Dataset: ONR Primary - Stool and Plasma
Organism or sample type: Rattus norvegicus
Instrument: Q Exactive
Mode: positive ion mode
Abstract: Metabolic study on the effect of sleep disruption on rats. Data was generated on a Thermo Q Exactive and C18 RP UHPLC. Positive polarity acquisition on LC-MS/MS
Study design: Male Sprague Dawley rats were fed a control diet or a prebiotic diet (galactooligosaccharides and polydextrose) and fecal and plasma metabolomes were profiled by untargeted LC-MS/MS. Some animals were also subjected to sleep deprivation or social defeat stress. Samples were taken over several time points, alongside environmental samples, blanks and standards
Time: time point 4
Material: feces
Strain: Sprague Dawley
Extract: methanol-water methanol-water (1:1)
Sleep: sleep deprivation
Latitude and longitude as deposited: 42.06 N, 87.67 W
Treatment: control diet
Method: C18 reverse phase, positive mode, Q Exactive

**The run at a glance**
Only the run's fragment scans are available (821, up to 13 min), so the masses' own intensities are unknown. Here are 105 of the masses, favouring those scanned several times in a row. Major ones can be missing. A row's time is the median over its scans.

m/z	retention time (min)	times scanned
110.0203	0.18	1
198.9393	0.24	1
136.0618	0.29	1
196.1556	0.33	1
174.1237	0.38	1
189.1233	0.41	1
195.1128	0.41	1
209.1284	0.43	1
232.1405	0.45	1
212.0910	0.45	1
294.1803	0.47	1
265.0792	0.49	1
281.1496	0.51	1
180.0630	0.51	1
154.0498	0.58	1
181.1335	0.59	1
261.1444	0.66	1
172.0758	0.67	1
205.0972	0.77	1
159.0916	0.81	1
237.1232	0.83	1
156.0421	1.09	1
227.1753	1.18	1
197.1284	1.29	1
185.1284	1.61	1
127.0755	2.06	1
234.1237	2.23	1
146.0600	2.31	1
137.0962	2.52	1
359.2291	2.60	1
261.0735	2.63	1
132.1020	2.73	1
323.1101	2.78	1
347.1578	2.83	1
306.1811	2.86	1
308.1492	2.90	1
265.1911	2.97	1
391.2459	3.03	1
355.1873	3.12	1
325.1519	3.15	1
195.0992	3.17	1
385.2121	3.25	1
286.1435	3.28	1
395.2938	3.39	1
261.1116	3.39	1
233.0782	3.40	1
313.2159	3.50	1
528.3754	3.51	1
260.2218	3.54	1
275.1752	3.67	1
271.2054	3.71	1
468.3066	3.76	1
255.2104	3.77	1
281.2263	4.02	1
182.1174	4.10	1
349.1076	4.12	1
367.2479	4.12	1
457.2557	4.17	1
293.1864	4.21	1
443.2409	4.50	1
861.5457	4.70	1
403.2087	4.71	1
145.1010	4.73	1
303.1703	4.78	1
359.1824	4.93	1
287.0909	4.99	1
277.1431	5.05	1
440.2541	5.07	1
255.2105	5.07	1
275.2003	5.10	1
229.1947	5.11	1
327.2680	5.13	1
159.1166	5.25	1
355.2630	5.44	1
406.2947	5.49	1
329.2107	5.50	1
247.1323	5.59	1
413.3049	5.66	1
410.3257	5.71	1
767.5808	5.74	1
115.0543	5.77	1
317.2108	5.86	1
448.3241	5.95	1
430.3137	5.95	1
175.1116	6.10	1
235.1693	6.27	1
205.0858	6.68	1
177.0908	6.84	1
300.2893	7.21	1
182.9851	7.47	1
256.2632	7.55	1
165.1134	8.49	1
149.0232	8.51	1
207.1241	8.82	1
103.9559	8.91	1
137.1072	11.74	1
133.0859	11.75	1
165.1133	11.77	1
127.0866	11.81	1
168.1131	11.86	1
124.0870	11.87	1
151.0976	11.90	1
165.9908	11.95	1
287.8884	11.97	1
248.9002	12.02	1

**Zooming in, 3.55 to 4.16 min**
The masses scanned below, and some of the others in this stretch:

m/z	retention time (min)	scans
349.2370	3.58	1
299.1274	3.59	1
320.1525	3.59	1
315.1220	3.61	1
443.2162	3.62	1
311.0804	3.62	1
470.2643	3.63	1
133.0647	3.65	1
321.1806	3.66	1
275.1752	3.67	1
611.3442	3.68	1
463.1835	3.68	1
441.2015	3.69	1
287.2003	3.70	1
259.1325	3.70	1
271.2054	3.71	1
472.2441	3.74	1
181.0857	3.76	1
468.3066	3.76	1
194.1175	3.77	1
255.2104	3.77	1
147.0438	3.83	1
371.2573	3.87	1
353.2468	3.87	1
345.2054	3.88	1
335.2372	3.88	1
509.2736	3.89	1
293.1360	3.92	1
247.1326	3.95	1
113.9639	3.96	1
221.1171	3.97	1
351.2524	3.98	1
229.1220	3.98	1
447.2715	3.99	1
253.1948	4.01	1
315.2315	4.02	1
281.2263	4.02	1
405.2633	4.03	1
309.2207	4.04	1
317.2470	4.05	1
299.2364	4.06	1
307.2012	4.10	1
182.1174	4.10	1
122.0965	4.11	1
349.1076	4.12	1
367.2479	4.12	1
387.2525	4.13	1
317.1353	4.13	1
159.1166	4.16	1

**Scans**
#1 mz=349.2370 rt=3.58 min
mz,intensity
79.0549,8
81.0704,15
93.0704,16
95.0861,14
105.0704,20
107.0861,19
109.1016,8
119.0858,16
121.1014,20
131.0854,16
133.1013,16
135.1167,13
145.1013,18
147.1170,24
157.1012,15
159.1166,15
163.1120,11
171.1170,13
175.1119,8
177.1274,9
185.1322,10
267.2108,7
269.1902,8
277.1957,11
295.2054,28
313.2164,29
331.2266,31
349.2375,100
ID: [M+H]+ of C21H32O4; a weak lead is Alfadolone, CC12CC(=O)C3C(CCC4CC(O)CCC43C)C1CCC2C(=O)CO or something close to it. Estimated probability 0.68.
Chance of each structure for C21H32O4 [M+H]+:
- Alfadolone, CC12CC(=O)C3C(CCC4CC(O)CCC43C)C1CCC2C(=O)CO: 0.30
- CC(=O)C1(O)CCC2C3CCC4CC(O)CCC4(C)C3C(=O)CC21C: 0.20
- CC(=O)C1CCC2C3CCC4CC(O)C(O)CC4(C)C3C(=O)CC12C: 0.07
- something else: 0.43
Annotated peaks:
- 79.0549 C6H7+
- 81.0704 C6H9+
- 93.0704 C7H9+
- 95.0861 C7H11+
- 105.0704 C8H9+
- 107.0861 C8H11+
- 109.1016 C8H13+
- 119.0858 C9H11+
- 121.1014 C9H13+
- 131.0854 C10H11+
- 133.1013 C10H13+
- 135.1167 C10H15+
- 145.1013 C11H13+
- 147.1170 C11H15+
- 157.1012 C12H13+
- 159.1166 C12H15+
- 163.1120 C11H15O+
- 171.1170 C13H15+
- 175.1119 C12H15O+
- 177.1274 C12H17O+
- 185.1322 C14H17+
- 267.2108 C20H27+
- 269.1902 C19H25O+
- 277.1957 C21H25+
- 295.2054 C21H27O+
- 313.2164 C21H29O2+
- 331.2266 C21H31O3+
- 349.2375 C21H33O4+ precursor

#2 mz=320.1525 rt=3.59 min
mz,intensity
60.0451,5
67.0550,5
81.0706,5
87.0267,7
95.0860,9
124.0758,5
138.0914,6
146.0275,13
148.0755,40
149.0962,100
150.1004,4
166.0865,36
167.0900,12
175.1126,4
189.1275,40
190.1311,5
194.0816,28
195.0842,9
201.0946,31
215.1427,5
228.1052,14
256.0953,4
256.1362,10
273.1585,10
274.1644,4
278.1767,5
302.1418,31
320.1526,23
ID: Best ion formula, uncertain: C14H26NO5S+. Estimated probability 0.50.
Annotated peaks:
- 60.0451 C2H6NO+
- 67.0550 C5H7+
- 81.0706 C6H9+
- 87.0267 C4H7S+
- 95.0860 C7H11+
- 124.0758 C7H10NO+
- 138.0914 C8H12NO+
- 146.0275 C5H8NO2S+
- 148.0755 C9H10NO+
- 149.0962 C10H13O+
- 166.0865 C9H12NO2+
- 189.1275 C13H17O+
- 201.0946 C10H17O2S+
- 228.1052 C11H18NO2S+
- 256.1362 C13H22NO2S+
- 302.1418 C14H24NO4S+
- 320.1526 C14H26NO5S+ precursor

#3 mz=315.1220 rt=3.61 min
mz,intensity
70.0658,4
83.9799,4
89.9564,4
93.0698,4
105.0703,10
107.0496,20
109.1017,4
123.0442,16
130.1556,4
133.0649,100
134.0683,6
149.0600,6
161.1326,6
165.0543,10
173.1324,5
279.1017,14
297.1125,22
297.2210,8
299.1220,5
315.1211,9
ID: Ion C18H19O5+, likely [M+H]+ of C18H18O5; structure open. Estimated probability 0.96. Likely class: Furanoid lignans.
Chance of each structure for C18H18O5 [M+H]+:
- 5-Hydroxyenterolactone, O=C1OCC(Cc2cccc(O)c2)C1Cc1cc(O)cc(O)c1: 0.26
- 4'-Hydroxyenterolactone, O=C1OCC(Cc2ccc(O)c(O)c2)C1Cc1cccc(O)c1: 0.10
- 4-Hydroxyenterolactone, O=C1OCC(Cc2cccc(O)c2)C1Cc1ccc(O)c(O)c1: 0.08
- 6'-Hydroxyenterolactone, O=C1OCC(Cc2cc(O)ccc2O)C1Cc1cccc(O)c1: 0.04
- 6-Hydroxyenterolactone, O=C1OCC(Cc2cccc(O)c2)C1Cc1cc(O)ccc1O: 0.04
- something else: 0.48
Annotated peaks:
- 93.0698 C7H9+
- 105.0703 C8H9+
- 107.0496 C7H7O+
- 123.0442 C7H7O2+
- 133.0649 C9H9O+
- 149.0600 C9H9O2+
- 165.0543 C9H9O3+
- 279.1017 C18H15O3+
- 297.1125 C18H17O4+
- 315.1211 C18H19O5+ precursor

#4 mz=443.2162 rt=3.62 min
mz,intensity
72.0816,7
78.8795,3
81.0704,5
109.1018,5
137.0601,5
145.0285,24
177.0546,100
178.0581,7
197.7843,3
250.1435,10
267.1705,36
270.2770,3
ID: Ion formula C24H31N2O6+; adduct and structure open. Estimated probability 0.98. Likely class: Cinnamic acids and derivatives.
Annotated peaks:
- 72.0816 C4H10N+
- 81.0704 C6H9+
- 109.1018 C8H13+
- 137.0601 C8H9O2+
- 145.0285 C9H5O2+
- 177.0546 C10H9O3+
- 250.1435 C14H20NO3+
- 267.1705 C14H23N2O3+

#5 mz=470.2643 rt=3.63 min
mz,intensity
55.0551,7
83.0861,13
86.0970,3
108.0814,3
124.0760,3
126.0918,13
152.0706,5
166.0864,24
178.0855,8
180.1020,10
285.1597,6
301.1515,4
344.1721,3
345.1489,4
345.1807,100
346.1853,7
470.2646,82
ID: Ion formula C26H36N3O5+; adduct and structure open. Possibly formed in the source. Estimated probability 0.92.
Annotated peaks:
- 55.0551 C4H7+
- 83.0861 C6H11+
- 126.0918 C7H12NO+
- 152.0706 C8H10NO2+
- 166.0864 C9H12NO2+
- 180.1020 C10H14NO2+
- 285.1597 C17H21N2O2+
- 345.1489 C23H21O3+
- 345.1807 C19H25N2O4+
- 470.2646 C26H36N3O5+ precursor

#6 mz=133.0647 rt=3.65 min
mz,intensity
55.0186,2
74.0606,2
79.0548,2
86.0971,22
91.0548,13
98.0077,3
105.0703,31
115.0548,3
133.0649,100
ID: Mass differences fit CO to 105.0703, C2H2O to 91.0548. Fragments with one fitting formula: 115.0548 C9H7+, 105.0703 C8H9+, 91.0548 C7H7+, 79.0548 C6H7+. Often a marker: 91.0548 (benzyl or tropylium); isomers are possible. No confident formula. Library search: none.

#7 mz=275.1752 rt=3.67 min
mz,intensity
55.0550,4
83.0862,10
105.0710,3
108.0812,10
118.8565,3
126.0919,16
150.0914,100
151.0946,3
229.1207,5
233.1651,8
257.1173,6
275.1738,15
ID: Ion C16H23N2O2+, likely [M+H]+ of C16H22N2O2; structure open. Estimated probability 0.72.
Annotated peaks:
- 55.0550 C4H7+
- 83.0862 C6H11+
- 108.0812 C7H10N+
- 126.0919 C7H12NO+
- 150.0914 C9H12NO+
- 233.1651 C14H21N2O+
- 275.1738 C16H23N2O2+ precursor

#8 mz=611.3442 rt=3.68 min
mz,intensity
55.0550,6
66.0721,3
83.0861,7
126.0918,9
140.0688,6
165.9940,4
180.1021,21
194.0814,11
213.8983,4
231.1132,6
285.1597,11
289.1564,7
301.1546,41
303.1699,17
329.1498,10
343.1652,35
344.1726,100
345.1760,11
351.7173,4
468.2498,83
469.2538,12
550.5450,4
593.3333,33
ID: Ion C33H47N4O7+, likely [M+H]+ of C33H46N4O7; structure open. Estimated probability 0.96. Likely class: Tetrapyrroles and derivatives.
Annotated peaks:
- 55.0550 C4H7+
- 83.0861 C6H11+
- 126.0918 C7H12NO+
- 180.1021 C10H14NO2+
- 194.0814 C10H12NO3+
- 231.1132 C13H15N2O2+
- 285.1597 C17H21N2O2+
- 301.1546 C17H21N2O3+
- 303.1699 C17H23N2O3+
- 329.1498 C18H21N2O4+
- 343.1652 C19H23N2O4+
- 344.1726 C19H24N2O4+•
- 468.2498 C26H34N3O5+
- 593.3333 C33H45N4O6+

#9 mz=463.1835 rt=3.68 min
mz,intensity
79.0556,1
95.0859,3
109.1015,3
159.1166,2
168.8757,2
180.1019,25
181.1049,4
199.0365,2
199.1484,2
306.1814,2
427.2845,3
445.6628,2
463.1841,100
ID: Best ion formula, uncertain: C24H28N2NaO6+. A better scan would help confirm this. Estimated probability 0.73.
Annotated peaks:
- 95.0859 C7H11+
- 109.1015 C8H13+
- 159.1166 C12H15+
- 180.1019 C10H14NO2+
- 199.0365 C10H8NaO3+
- 199.1484 C15H19+
- 463.1841 C24H28N2NaO6+ precursor

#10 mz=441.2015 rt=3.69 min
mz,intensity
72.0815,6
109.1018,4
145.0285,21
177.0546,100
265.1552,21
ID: Formula C24H28N2O6, ion [M+H]+. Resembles Diferuloyl putrescine (COc1cc(C=CC(=O)NCCCCNC(=O)C=Cc2ccc(O)c(OC)c2)ccc1O) but not peak for peak; possibly an isomer. (Benzenoids > Phenols).
Annotated peaks:
- 145.0285 C9H5O2+
- 177.0546 C10H9O3+
- 265.1552 C14H21N2O3+

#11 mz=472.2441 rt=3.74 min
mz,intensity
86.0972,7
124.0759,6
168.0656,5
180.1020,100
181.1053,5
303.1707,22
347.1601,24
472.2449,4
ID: Candidate ion formulas, none certain: C25H34N3O6+, score 0.56. The first would be C25H33N3O6 as [M+H]+. Under C25H34N3O6+: fragment formulas: 347.1601 C18H23N2O5+, 303.1707 C17H23N2O3+, 180.1020 C10H14NO2+, 168.0656 C8H10NO3+, 124.0759 C7H10NO+, 86.0972 C5H12N+. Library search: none.

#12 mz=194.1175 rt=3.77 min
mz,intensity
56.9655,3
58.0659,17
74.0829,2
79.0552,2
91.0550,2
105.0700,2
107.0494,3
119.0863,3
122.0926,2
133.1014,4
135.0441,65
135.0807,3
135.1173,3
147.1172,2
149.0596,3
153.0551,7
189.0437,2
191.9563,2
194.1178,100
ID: Tentatively (4-carboxyphenyl)methyl-trimethylazanium, C[N+](C)(C)Cc1ccc(C(=O)O)cc1 (C11H16NO2, [M]+). Estimated probability 0.54.
Chance of each structure for C11H16NO2 [M]+:
- (4-carboxyphenyl)methyl-trimethylazanium, C[N+](C)(C)Cc1ccc(C(=O)O)cc1: 0.54
- (3-carboxyphenyl)methyl-trimethylazanium, C[N+](C)(C)Cc1cccc(C(=O)O)c1: 0.06
- something else: 0.40
Annotated peaks:
- 58.0659 C3H8N+
- 119.0863 C9H11+
- 133.1014 C10H13+
- 135.0441 C8H7O2+
- 135.0807 C9H11O+
- 135.1173 C10H15+
- 149.0596 C9H9O2+
- 194.1178 C11H16NO2+ precursor

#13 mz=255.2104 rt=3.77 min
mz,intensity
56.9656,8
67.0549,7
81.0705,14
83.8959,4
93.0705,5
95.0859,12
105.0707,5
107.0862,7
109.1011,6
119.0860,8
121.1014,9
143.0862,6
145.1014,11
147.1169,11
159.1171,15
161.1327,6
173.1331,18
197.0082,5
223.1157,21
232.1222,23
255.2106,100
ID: Best ion formula, uncertain: C19H27+. Estimated probability 0.78.
Annotated peaks:
- 67.0549 C5H7+
- 81.0705 C6H9+
- 93.0705 C7H9+
- 95.0859 C7H11+
- 105.0707 C8H9+
- 107.0862 C8H11+
- 109.1011 C8H13+
- 119.0860 C9H11+
- 121.1014 C9H13+
- 143.0862 C11H11+
- 145.1014 C11H13+
- 147.1169 C11H15+
- 159.1171 C12H15+
- 161.1327 C12H17+
- 173.1331 C13H17+
- 255.2106 C19H27+ precursor

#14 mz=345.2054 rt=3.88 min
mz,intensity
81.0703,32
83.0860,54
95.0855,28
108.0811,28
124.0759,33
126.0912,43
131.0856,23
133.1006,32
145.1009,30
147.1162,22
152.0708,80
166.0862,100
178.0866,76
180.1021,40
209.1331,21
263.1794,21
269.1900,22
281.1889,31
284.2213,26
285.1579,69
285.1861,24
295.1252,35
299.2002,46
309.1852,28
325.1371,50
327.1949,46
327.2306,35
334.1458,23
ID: Ion formula C21H29O4+; adduct and structure open. A better scan would help confirm this.

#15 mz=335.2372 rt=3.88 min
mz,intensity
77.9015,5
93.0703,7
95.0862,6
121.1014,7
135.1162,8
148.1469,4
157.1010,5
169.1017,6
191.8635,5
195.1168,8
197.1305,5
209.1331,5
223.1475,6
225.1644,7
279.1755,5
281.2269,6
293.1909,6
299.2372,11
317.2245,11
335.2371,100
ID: Ion formula C24H31O+; adduct and structure open. A better scan would help confirm this. Estimated probability 0.94.
Chance of each structure for C24H34O3 [M+H-2H2O]+:
- 3-Oxo-5beta-chola-7,11-dien-24-oic Acid, CC(CCC(=O)O)C1CCC2C3=CCC4CC(=O)CCC4(C)C3C=CC21C: 0.05
- CC12CCC(O)CC1=CC(O)C1C2CCC2(C)C(C3=CCCC3)C(=O)CC12: 0.05
- something else: 0.90
Annotated peaks:
- 93.0703 C7H9+
- 95.0862 C7H11+
- 121.1014 C9H13+
- 135.1162 C10H15+
- 157.1010 C12H13+
- 169.1017 C13H13+
- 195.1168 C15H15+
- 209.1331 C16H17+
- 223.1475 C17H19+
- 225.1644 C17H21+
- 279.1755 C20H23O+
- 281.2269 C21H29+
- 293.1909 C21H25O+
- 335.2371 C24H31O+ precursor

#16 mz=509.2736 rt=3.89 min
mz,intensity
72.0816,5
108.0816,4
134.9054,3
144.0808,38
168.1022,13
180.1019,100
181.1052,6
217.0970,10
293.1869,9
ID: Fragments with one fitting formula: 168.1022 C9H14NO2+, 144.0808 C10H10N+. No confident formula. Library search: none.

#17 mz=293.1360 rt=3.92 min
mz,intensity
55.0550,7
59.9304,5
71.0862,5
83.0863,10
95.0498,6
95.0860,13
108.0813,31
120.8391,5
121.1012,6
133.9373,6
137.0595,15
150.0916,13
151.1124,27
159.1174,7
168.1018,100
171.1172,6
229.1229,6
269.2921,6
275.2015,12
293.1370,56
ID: Best ion formula, uncertain: C14H22NaO5+. A better scan would help confirm this. Some main peaks are unassigned, so the spectrum may be mixed.

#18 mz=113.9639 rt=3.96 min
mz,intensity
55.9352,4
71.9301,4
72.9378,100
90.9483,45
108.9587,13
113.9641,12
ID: Reads as iron adduct ion (FeC2H4NO+). Estimated probability 0.97.

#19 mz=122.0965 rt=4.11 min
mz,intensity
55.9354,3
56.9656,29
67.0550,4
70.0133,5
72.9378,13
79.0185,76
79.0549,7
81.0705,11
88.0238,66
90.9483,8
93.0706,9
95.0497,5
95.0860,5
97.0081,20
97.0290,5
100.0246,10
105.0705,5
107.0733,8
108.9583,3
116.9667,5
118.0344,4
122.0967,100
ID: Ion C8H12N+, likely [M+H]+ of C8H11N; structure open. Some main peaks are unassigned, so the spectrum may be mixed.

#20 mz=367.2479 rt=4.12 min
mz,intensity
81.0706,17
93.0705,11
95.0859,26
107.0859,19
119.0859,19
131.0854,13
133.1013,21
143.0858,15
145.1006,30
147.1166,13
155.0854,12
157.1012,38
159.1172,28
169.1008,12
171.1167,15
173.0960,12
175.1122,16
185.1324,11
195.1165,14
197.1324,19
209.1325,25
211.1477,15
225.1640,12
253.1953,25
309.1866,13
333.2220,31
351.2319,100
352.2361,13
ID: Ion C21H35O5+, likely [M+H]+ of C21H34O5; structure open. Estimated probability 0.74.
Annotated peaks:
- 81.0706 C6H9+
- 93.0705 C7H9+
- 95.0859 C7H11+
- 107.0859 C8H11+
- 119.0859 C9H11+
- 131.0854 C10H11+
- 133.1013 C10H13+
- 143.0858 C11H11+
- 145.1006 C11H13+
- 147.1166 C11H15+
- 155.0854 C12H11+
- 157.1012 C12H13+
- 159.1172 C12H15+
- 169.1008 C13H13+
- 171.1167 C13H15+
- 173.0960 C12H13O+
- 175.1122 C12H15O+
- 185.1324 C14H17+
- 195.1165 C15H15+
- 197.1324 C15H17+
- 253.1953 C19H25+

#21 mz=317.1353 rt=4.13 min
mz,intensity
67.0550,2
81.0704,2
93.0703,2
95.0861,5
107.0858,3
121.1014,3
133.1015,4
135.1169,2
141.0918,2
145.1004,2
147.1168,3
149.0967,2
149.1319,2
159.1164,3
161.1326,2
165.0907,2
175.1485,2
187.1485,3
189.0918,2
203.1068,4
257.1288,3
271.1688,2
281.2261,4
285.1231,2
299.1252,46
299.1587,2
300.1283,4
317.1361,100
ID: Ion C16H22NaO5+, likely [M+Na]+ of C16H22O5; structure open. Estimated probability 0.86.
Annotated peaks:
- 81.0704 C6H9+
- 95.0861 C7H11+
- 107.0858 C8H11+
- 121.1014 C9H13+
- 133.1015 C10H13+
- 135.1169 C10H15+
- 147.1168 C11H15+
- 149.0967 C10H13O+
- 149.1319 C11H17+
- 159.1164 C12H15+
- 165.0907 C10H13O2+
- 187.1485 C14H19+
- 189.0918 C12H13O2+
- 203.1068 C13H15O2+
- 299.1252 C16H20NaO4+
- 317.1361 C16H22NaO5+ precursor

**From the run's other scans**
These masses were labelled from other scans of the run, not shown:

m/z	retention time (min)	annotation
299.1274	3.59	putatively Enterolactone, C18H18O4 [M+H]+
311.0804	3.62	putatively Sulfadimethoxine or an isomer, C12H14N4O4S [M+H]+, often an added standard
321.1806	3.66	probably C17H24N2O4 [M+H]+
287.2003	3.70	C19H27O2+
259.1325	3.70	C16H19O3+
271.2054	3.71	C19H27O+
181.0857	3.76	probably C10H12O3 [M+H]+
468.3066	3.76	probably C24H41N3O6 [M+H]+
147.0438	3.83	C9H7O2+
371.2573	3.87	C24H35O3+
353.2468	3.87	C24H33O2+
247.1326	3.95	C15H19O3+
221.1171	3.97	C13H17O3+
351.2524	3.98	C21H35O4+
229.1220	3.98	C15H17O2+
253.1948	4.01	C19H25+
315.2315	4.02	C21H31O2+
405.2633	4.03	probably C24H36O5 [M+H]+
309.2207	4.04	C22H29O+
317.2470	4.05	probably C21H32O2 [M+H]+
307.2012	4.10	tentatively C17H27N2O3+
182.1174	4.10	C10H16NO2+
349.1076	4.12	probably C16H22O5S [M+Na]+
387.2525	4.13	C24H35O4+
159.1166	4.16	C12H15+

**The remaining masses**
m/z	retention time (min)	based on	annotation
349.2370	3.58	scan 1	tentatively Alfadolone or an isomer, C21H32O4 [M+H]+
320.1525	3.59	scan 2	tentatively C14H26NO5S+
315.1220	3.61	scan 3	probably C18H18O5 [M+H]+
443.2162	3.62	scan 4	C24H31N2O6+
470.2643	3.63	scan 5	probably C26H36N3O5+
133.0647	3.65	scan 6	unlabelled
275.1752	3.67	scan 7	probably C16H22N2O2 [M+H]+
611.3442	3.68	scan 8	probably C33H46N4O7 [M+H]+
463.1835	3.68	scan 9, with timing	probably [M+Na]+ of the molecule that gives 441.2015 (tentatively Diferuloyl putrescine or an isomer)
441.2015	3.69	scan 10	tentatively Diferuloyl putrescine or an isomer, C24H28N2O6 [M+H]+
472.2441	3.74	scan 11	unlabelled
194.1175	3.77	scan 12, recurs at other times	tentatively (4-carboxyphenyl)methyl-trimethylazanium, C11H16NO2 [M]+, usually a lab contaminant (perhaps background, or a peak's tail)
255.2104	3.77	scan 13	tentatively C19H27+
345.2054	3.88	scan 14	probably C21H29O4+
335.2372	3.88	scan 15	probably C24H31O+
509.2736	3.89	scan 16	unlabelled
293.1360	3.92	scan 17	tentatively C14H22NaO5+ (the spectrum may be mixed)
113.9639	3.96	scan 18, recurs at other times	probably an iron adduct ion (perhaps background, or a peak's tail)
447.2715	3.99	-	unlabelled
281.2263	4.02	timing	probably [M+H-2H2O]+ of the molecule that gives 317.2470 (C21H32O2)
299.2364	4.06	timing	probably [M+H-H2O]+ of the molecule that gives 317.2470 (C21H32O2)
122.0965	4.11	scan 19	probably C8H11N [M+H]+ (the spectrum may be mixed)
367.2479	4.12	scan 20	probably C21H34O5 [M+H]+
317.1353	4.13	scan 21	probably C16H22O5 [M+Na]+

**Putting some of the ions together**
- At 3.69 min, 2 masses probably come from one molecule, tentatively Diferuloyl putrescine or an isomer (C24H28N2O6): 441.2015 [M+H]+ and 463.1835 [M+Na]+.
- At 4.05 min, 3 masses probably come from one molecule, C21H32O2: 317.2470 [M+H]+, 299.2364 [M+H-H2O]+ and 281.2263 [M+H-2H2O]+.